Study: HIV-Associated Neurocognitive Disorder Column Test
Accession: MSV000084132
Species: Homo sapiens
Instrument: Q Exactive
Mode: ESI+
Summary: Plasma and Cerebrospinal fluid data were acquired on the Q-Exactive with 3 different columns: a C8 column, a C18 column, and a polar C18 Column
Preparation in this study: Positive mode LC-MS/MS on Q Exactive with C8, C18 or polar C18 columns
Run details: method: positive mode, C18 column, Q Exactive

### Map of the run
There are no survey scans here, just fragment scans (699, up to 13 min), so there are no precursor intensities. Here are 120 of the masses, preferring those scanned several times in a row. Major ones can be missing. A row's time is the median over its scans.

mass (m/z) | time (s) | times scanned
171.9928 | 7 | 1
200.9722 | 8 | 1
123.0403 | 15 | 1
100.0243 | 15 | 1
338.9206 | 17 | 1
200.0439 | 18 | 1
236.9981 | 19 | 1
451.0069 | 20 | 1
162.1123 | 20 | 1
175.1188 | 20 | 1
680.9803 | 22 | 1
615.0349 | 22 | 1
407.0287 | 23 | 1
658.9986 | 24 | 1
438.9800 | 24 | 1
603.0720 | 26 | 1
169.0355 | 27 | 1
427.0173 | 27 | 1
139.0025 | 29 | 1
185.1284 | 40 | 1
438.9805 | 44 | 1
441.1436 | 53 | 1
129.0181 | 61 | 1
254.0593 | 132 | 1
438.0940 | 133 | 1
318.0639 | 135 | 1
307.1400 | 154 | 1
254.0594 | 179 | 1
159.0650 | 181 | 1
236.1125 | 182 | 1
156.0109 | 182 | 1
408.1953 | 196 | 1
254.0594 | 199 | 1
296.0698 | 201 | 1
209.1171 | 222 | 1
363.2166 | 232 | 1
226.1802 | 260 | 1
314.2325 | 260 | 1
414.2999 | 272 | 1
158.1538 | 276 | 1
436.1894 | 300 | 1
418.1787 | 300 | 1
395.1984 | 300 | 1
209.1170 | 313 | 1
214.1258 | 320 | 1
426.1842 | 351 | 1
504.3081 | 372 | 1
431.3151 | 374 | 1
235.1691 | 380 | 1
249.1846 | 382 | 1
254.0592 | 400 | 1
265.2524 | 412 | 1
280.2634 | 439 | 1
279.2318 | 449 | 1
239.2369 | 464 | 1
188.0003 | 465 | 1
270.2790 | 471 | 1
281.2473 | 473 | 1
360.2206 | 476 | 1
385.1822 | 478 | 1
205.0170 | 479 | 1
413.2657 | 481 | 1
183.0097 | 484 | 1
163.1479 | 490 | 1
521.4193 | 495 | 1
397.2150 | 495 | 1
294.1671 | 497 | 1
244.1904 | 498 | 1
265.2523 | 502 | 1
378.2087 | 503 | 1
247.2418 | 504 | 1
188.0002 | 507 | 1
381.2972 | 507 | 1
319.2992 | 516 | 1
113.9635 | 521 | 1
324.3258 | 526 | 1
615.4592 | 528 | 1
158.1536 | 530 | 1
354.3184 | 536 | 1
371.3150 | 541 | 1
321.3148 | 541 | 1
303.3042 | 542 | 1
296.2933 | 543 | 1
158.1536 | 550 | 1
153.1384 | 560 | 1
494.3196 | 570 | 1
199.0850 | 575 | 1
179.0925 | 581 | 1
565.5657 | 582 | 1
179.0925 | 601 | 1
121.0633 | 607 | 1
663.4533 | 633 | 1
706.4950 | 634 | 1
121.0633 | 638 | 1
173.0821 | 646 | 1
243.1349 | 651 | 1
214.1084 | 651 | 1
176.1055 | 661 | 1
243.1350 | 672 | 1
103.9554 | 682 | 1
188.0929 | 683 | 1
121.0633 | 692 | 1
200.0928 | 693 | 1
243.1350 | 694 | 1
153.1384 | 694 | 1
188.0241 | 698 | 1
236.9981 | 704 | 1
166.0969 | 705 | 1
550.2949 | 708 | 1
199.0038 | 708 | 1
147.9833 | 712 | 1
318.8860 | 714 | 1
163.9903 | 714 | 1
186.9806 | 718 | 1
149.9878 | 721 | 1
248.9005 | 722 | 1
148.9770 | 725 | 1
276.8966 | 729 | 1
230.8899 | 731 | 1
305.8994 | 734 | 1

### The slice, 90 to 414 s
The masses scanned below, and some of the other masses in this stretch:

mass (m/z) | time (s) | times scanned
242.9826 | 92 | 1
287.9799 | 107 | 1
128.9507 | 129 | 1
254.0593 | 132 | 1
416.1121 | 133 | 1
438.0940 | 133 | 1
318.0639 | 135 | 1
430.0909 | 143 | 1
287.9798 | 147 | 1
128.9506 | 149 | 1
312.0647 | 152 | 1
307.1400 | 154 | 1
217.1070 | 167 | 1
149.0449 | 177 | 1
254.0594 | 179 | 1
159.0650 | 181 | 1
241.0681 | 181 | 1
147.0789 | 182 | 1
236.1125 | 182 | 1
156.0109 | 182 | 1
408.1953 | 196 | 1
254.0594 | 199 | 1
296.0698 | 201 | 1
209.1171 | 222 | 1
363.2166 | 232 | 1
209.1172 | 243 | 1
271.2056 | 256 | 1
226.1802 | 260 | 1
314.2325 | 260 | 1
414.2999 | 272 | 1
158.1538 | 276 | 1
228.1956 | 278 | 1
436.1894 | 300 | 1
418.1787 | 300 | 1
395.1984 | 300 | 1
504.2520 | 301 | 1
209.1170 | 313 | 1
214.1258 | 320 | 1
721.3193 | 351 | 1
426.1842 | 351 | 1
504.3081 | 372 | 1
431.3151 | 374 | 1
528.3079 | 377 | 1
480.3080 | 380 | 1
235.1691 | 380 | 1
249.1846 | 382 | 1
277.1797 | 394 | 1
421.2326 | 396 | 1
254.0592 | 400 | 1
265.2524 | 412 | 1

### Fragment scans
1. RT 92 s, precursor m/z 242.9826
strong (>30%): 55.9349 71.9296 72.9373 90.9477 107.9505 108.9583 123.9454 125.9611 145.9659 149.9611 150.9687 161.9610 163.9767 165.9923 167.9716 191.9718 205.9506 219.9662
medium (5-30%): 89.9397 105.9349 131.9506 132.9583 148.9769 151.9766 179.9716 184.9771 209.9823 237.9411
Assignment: Likely inorganic or metal-containing ion.

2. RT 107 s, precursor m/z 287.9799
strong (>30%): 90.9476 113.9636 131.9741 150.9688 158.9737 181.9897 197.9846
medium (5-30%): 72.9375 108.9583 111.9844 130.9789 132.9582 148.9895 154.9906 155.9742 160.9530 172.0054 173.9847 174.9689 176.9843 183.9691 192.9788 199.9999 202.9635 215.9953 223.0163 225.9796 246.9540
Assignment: Likely inorganic or metal-containing ion.

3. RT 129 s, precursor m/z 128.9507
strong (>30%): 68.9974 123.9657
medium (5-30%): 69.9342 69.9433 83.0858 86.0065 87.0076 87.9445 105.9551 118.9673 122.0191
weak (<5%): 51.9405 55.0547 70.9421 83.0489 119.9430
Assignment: No annotation.

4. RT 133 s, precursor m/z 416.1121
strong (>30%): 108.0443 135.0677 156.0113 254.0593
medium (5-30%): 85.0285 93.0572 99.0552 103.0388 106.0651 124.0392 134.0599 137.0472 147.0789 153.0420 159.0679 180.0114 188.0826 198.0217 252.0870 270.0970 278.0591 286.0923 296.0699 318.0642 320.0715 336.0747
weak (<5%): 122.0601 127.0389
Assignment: [M+H]+ of C16H21N3O8S; best candidate, uncertain: Cc1cc(NS(=O)(=O)c2ccc(NC3OC(CO)C(O)C(O)C3O)cc2)no1. Likely class: Benzene and substituted derivatives.
Fragment ions: 85.0285 C4H5O2+; 99.0552 C4H7N2O+; 103.0388 C4H7O3+; 106.0651 C7H8N+; 108.0443 C6H6NO+; 122.0601 C7H8NO+; 124.0392 C6H6NO2+; 127.0389 C6H7O3+; 134.0599 C8H8NO+; 135.0677 C8H9NO+•; 153.0420 C7H7NO3+•; 156.0113 C6H6NO2S+; 180.0114 C8H6NO2S+; 188.0826 C10H10N3O+; 198.0217 C8H8NO3S+; 252.0870 C12H14NO5+; 254.0593 C10H12N3O3S+; 270.0970 C12H16NO6+; 278.0591 C12H12N3O3S+; 286.0923 C12H16NO7+; 296.0699 C12H14N3O4S+; 318.0642 C12H16NO7S+ loss of C4H6N2O; 336.0747 C12H18NO8S+ loss of C4H4N2
Structure candidates for C16H21N3O8S [M+H]+, most likely first: Cc1cc(NS(=O)(=O)c2ccc(NC3OC(CO)C(O)C(O)C3O)cc2)no1 63%; other 37%

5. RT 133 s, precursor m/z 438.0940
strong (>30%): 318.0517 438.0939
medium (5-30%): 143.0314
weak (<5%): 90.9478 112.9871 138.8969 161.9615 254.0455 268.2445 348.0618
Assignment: Comes out with scan 4, and the two masses fit one molecule, C16H21N3O8S, as [M+H]+ there and [M+Na]+ here. [M+Na]+ of C16H21N3O8S; best candidate, uncertain: Cc1cc(NS(=O)(=O)c2ccc(NC3OC(CO)C(O)C(O)C3O)cc2)no1. Likely class: Benzene and substituted derivatives. Another ion of the same compound would help confirm this.
Fragment ions: 143.0314 C4H8NaO4+; 318.0517 C12H13N3NaO4S+; 348.0618 C13H15N3NaO5S+ loss of C3H6O3; 438.0939 C16H21N3NaO8S+ precursor

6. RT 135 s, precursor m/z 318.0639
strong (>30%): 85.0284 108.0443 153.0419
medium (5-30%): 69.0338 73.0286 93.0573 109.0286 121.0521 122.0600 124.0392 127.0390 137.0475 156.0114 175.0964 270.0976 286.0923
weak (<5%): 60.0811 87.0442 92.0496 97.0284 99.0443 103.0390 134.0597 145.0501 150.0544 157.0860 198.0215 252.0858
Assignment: Precursor loses C6H10O5 to 156.0114. Formula candidates: C12H16NO7S+ 0.84; C15H13ClN3O3+ 0.15. If right, neutral C12H15NO7S, [M+H]+. If C12H16NO7S+: assigned ions: 286.0923 C12H16NO7+, 270.0976 C12H16NO6+, 157.0860 C8H13O3+, 156.0114 C6H6NO2S+, 127.0390 C6H7O3+, 124.0392 C6H6NO2+, 122.0600 C7H8NO+, 109.0286 C6H5O2+, 108.0443 C6H6NO+, 92.0496 C6H6N+, 85.0284 C4H5O2+, 73.0286 C3H5O2+, 69.0338 C4H5O+.

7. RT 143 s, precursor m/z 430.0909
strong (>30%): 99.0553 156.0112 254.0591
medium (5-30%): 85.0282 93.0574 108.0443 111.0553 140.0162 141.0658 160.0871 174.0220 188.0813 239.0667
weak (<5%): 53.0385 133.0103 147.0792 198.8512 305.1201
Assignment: Likely Cc1cc(N(C2OC(C(=O)O)C(O)C(O)C2O)S(=O)(=O)c2ccc(N)cc2)no1 (C16H19N3O9S, [M+H]+). Likely class: Organooxygen compounds.
Fragment ions: 85.0282 C4H5O2+; 99.0553 C4H7N2O+; 108.0443 C6H6NO+; 111.0553 C5H7N2O+; 133.0103 C8H5S+; 140.0162 C6H6NOS+; 141.0658 C6H9N2O2+; 156.0112 C6H6NO2S+ from *S(=O)(=O)c1ccc(N)cc1; 160.0871 C9H10N3+; 174.0220 C6H8NO3S+; 188.0813 C10H10N3O+; 239.0667 C10H11N2O5+; 254.0591 C10H12N3O3S+ from *N(c1cc(C)on1)S(=O)(=O)c1ccc(N)cc1
Structure candidates for C16H19N3O9S [M+H]+, most likely first: Cc1cc(N(C2OC(C(=O)O)C(O)C(O)C2O)S(=O)(=O)c2ccc(N)cc2)no1 71%; Cc1cc(N(C(=O)C2OC(O)C(O)C(O)C2O)S(=O)(=O)c2ccc(N)cc2)no1 4%; other 25%

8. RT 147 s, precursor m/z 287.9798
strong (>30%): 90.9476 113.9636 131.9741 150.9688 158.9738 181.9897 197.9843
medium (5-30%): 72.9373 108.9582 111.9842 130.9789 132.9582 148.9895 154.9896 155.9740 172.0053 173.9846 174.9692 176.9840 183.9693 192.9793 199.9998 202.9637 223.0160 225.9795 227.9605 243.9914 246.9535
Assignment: Likely inorganic or metal-containing ion.

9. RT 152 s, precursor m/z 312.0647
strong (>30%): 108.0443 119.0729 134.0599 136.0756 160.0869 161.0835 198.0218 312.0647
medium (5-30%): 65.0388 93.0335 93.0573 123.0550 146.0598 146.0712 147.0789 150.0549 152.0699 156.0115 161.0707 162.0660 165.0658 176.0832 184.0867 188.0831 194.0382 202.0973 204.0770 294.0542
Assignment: [M+H]+ of C12H13N3O5S; best candidate, uncertain: N4-acetyl-5-hydroxysulfamethoxazole*, CC(=O)Nc1ccc(S(=O)(=O)Nc2cc(CO)on2)cc1. Likely class: Benzene and substituted derivatives.
Fragment ions: 65.0388 C5H5+; 93.0335 C6H5O+; 93.0573 C6H7N+•; 108.0443 C6H6NO+; 119.0729 C8H9N+•; 123.0550 C6H7N2O+; 134.0599 C8H8NO+; 136.0756 C8H10NO+; 146.0598 C9H8NO+; 146.0712 C8H8N3+; 147.0789 C8H9N3+•; 150.0549 C8H8NO2+; 152.0699 C8H10NO2+; 156.0115 C6H6NO2S+; 160.0869 C9H10N3+; 161.0707 C9H9N2O+; 161.0835 C10H11NO+•; 162.0660 C8H8N3O+; 165.0658 C8H9N2O2+; 184.0867 C11H10N3+; 194.0382 C8H8N3OS+; 198.0218 C8H8NO3S+; 202.0973 C11H12N3O+; 204.0770 C10H10N3O2+; 294.0542 C12H12N3O4S+ loss of H2O; 312.0647 C12H14N3O5S+ precursor
Structure candidates for C12H13N3O5S [M+H]+, most likely first: N4-acetyl-5-hydroxysulfamethoxazole*, CC(=O)Nc1ccc(S(=O)(=O)Nc2cc(CO)on2)cc1 63%; other 37%

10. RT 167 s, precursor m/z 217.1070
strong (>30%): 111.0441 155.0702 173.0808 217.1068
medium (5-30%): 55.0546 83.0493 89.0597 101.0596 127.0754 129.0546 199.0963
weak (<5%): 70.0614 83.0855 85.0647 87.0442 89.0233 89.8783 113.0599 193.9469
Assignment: [M+H]+ of C10H16O5; best candidate, uncertain: Lactone G (AA-DEG), O=C1CCCCC(=O)OCCOCCO1.
Fragment ions: 55.0546 C4H7+; 83.0493 C5H7O+; 83.0855 C6H11+; 89.0597 C4H9O2+; 101.0596 C5H9O2+; 111.0441 C6H7O2+; 127.0754 C7H11O2+ loss of C3H6O3; 129.0546 C6H9O3+ loss of C4H8O2; 155.0702 C8H11O3+ loss of C2H6O2; 173.0808 C8H13O4+ loss of C2H4O; 199.0963 C10H15O4+ loss of H2O; 217.1068 C10H17O5+ precursor
Structure candidates for C10H16O5 [M+H]+, most likely first: Lactone G (AA-DEG), O=C1CCCCC(=O)OCCOCCO1 62%; other 38%

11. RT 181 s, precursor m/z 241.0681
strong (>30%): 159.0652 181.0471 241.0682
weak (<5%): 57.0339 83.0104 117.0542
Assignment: Best structure, with high confidence: triacetin, CC(=O)OCC(COC(C)=O)OC(C)=O (C9H14O6, [M+Na]+). Likely class: Glycerolipids.
Fragment ions: 159.0652 C7H11O4+ loss of C2H3NaO2; 181.0471 C7H10NaO4+ loss of C2H4O2; 241.0682 C9H14NaO6+ precursor
Structure candidates for C9H14O6 [M+Na]+, most likely first: triacetin, CC(=O)OCC(COC(C)=O)OC(C)=O 91%; other 9%

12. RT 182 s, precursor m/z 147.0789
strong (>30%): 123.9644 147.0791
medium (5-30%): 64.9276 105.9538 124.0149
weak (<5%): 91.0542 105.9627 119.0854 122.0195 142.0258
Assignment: Likely inorganic or metal-containing ion.

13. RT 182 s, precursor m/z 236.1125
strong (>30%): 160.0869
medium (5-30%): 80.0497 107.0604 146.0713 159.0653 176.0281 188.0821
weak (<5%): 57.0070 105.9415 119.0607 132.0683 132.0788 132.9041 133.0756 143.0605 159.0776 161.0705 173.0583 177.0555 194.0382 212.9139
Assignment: Elutes with scan 11, and together they fit one molecule, C9H14O6, as [M+Na]+ there and [M+NH4]+ here. The ion is then C9H18NO6+.

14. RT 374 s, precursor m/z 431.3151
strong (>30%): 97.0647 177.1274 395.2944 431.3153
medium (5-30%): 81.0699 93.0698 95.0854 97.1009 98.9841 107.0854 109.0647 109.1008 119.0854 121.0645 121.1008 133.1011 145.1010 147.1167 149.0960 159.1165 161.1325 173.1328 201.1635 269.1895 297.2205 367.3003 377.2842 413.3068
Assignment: Best structure, with high confidence: CC(CCCC(C)C1CCC2C3C(O)CC4=CC(=O)CCC4(C)C3CCC12C)C(=O)O (C27H42O4, [M+H]+).
Fragment ions: 81.0699 C6H9+; 93.0698 C7H9+; 95.0854 C7H11+; 97.0647 C6H9O+; 97.1009 C7H13+; 107.0854 C8H11+; 109.0647 C7H9O+; 109.1008 C8H13+; 119.0854 C9H11+; 121.0645 C8H9O+; 121.1008 C9H13+; 133.1011 C10H13+; 145.1010 C11H13+; 147.1167 C11H15+; 149.0960 C10H13O+; 159.1165 C12H15+; 161.1325 C12H17+; 173.1328 C13H17+; 177.1274 C12H17O+; 201.1635 C15H21+; 269.1895 C19H25O+; 297.2205 C21H29O+; 367.3003 C26H39O+ loss of CH2O2 + H2O; 377.2842 C27H37O+ loss of 3 H2O; 395.2944 C27H39O2+ loss of 2 H2O; 431.3153 C27H43O4+ precursor
Structure candidates for C27H42O4 [M+H]+, most likely first: CC(CCCC(C)C1CCC2C3C(O)CC4=CC(=O)CCC4(C)C3CCC12C)C(=O)O 95%; other 5%

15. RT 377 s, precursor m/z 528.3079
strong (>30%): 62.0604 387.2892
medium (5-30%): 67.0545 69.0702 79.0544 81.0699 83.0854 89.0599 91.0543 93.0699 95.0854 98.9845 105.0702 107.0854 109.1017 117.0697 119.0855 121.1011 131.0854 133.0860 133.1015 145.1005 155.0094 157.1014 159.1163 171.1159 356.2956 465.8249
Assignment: Level 3: LPE 22:5 | C27H46NO7P | [M+H]+.
Fragment ions: 62.0604 C2H8NO+; 67.0545 C5H7+; 69.0702 C5H9+; 79.0544 C6H7+; 81.0699 C6H9+; 83.0854 C6H11+; 91.0543 C7H7+; 93.0699 C7H9+; 95.0854 C7H11+; 98.9845 H4O4P+; 105.0702 C8H9+; 107.0854 C8H11+; 109.1017 C8H13+; 117.0697 C9H9+; 119.0855 C9H11+; 121.1011 C9H13+; 131.0854 C10H11+; 133.1015 C10H13+; 145.1005 C11H13+; 155.0094 C3H8O5P+; 157.1014 C12H13+; 159.1163 C12H15+; 171.1159 C13H15+; 356.2956 C24H38NO+; 387.2892 C25H39O3+

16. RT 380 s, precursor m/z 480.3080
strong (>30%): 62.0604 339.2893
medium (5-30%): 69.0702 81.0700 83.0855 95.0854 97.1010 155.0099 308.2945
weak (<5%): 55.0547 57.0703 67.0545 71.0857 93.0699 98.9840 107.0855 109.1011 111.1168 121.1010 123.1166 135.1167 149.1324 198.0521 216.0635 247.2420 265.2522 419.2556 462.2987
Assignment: lysophosphatidylethanolamine; LPE 18:1; C23H46NO7P; [M+H]+.
Fragment ions: 62.0604 C2H8NO+; 69.0702 C5H9+; 81.0700 C6H9+; 83.0855 C6H11+; 95.0854 C7H11+; 97.1010 C7H13+; 109.1011 C8H13+; 121.1010 C9H13+; 135.1167 C10H15+; 155.0099 C3H8O5P+; 265.2522 C18H33O+; 308.2945 C20H38NO+; 339.2893 C21H39O3+

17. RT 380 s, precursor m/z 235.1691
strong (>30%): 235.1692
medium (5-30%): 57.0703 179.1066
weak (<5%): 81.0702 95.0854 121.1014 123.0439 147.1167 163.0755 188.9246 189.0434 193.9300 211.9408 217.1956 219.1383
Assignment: Composition C15H23O2+; not identified further.
Fragment ions: 57.0703 C4H9+; 123.0439 C7H7O2+; 179.1066 C11H15O2+ loss of C4H8; 235.1692 C15H23O2+ precursor

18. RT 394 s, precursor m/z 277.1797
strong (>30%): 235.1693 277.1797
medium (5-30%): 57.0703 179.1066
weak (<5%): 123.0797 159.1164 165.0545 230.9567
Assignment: Composition C17H25O3+; not identified further.
Fragment ions: 57.0703 C4H9+; 179.1066 C11H15O2+ loss of C6H10O; 235.1693 C15H23O2+ loss of C2H2O; 277.1797 C17H25O3+ precursor

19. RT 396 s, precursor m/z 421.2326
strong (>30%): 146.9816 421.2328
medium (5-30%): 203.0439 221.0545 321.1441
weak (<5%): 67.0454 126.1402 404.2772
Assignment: Ion C18H39NaO7P+, likely [M+Na]+ of C18H39O7P; structure open. Likely class: Organic phosphoric acids and derivatives.
Fragment ions: 146.9816 C2H5NaO4P+; 203.0439 C6H13NaO4P+; 221.0545 C6H15NaO5P+; 321.1441 C12H27NaO6P+; 421.2328 C18H39NaO7P+ precursor
Structure candidates for C18H39O7P [M+Na]+, most likely first: Tri(butoxyethyl)phosphate, CCCCOCCOP(=O)(OCCOCCCC)OCCOCCCC 17%; other 83%

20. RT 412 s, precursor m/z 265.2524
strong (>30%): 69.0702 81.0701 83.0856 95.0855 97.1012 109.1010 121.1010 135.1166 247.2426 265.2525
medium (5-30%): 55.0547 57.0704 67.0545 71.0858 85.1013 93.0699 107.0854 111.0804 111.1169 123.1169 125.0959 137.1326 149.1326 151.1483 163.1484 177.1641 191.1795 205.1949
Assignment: FA 18:1, C18H34O2, [M+H-H2O]+ (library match). Compound class: fatty acid.
Fragment ions: 55.0547 C4H7+; 57.0704 C4H9+; 67.0545 C5H7+; 69.0702 C5H9+; 71.0858 C5H11+; 81.0701 C6H9+; 83.0856 C6H11+; 85.1013 C6H13+; 93.0699 C7H9+; 95.0855 C7H11+; 97.1012 C7H13+; 107.0854 C8H11+; 109.1010 C8H13+; 111.0804 C7H11O+; 111.1169 C8H15+; 121.1010 C9H13+; 123.1169 C9H15+; 125.0959 C8H13O+; 135.1166 C10H15+; 137.1326 C10H17+; 149.1326 C11H17+; 151.1483 C11H19+; 163.1484 C12H19+; 177.1641 C13H21+ loss of C5H12O; 191.1795 C14H23+ loss of C4H10O; 247.2426 C18H31+ loss of H2O; 265.2525 C18H33O+ precursor

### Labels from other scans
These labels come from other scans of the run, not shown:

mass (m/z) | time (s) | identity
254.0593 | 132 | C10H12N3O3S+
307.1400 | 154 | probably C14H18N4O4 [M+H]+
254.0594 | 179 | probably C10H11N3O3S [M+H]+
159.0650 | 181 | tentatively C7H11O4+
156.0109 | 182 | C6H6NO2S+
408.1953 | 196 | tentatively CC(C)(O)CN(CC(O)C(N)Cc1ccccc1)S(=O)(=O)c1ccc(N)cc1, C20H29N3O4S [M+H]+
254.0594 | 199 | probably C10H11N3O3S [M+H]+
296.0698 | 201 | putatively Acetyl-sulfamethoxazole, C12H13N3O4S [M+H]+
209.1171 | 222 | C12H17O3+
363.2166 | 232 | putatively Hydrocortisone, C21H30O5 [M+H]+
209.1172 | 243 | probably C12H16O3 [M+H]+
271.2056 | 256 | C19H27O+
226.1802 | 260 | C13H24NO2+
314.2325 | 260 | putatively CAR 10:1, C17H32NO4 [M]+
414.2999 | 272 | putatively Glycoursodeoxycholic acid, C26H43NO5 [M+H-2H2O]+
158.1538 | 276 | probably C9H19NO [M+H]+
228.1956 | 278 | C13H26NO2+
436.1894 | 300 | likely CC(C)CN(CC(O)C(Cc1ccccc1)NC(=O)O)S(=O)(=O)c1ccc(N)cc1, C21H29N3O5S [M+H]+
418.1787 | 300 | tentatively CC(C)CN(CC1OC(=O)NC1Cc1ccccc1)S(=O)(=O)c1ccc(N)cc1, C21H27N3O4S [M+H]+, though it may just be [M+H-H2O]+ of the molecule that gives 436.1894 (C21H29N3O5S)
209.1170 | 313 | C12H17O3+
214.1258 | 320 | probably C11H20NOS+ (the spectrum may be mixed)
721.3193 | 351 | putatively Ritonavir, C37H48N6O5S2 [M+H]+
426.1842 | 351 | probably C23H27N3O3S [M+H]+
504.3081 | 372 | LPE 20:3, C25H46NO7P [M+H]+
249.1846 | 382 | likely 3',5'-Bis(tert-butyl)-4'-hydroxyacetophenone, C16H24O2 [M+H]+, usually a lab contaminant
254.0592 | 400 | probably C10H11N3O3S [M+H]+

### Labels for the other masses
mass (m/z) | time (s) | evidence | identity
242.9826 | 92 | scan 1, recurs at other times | probably an inorganic or metal-containing ion (perhaps background, or a peak's tail)
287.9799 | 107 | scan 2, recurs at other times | probably an inorganic or metal-containing ion (perhaps background, or a peak's tail)
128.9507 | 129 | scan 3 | no label
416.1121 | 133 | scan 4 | tentatively Cc1cc(NS(=O)(=O)c2ccc(NC3OC(CO)C(O)C(O)C3O)cc2)no1, C16H21N3O8S [M+H]+
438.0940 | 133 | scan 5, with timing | probably [M+Na]+ of the molecule that gives 416.1121 (C16H21N3O8S)
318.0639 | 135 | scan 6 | no label
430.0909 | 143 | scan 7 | likely Cc1cc(N(C2OC(C(=O)O)C(O)C(O)C2O)S(=O)(=O)c2ccc(N)cc2)no1, C16H19N3O9S [M+H]+
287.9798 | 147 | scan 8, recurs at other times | probably an inorganic or metal-containing ion (perhaps background, or a peak's tail)
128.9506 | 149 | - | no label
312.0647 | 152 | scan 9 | probably C12H13N3O5S [M+H]+
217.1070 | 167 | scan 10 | tentatively Lactone G (AA-DEG), C10H16O5 [M+H]+, usually a lab contaminant
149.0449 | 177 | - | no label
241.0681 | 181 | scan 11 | triacetin, C9H14O6 [M+Na]+
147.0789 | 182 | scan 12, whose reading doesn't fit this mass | no label
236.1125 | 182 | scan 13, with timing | probably [M+NH4]+ of the molecule that gives 241.0681 (triacetin)
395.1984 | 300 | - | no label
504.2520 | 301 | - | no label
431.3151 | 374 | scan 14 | CC(CCCC(C)C1CCC2C3C(O)CC4=CC(=O)CCC4(C)C3CCC12C)C(=O)O, C27H42O4 [M+H]+
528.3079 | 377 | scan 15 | LPE 22:5, C27H46NO7P [M+H]+
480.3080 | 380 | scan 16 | LPE 18:1, C23H46NO7P [M+H]+
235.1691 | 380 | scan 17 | C15H23O2+
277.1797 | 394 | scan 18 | C17H25O3+
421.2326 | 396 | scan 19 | probably C18H39O7P [M+Na]+
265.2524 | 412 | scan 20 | putatively FA 18:1, C18H34O2 [M+H-H2O]+

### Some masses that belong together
- At 133 s, 2 masses probably come from one molecule, tentatively Cc1cc(NS(=O)(=O)c2ccc(NC3OC(CO)C(O)C(O)C3O)cc2)no1 (C16H21N3O8S): 416.1121 [M+H]+ and 438.0940 [M+Na]+.
- At 181 s, 2 masses probably come from one molecule, triacetin (C9H14O6): 241.0681 [M+Na]+ and 236.1125 [M+NH4]+.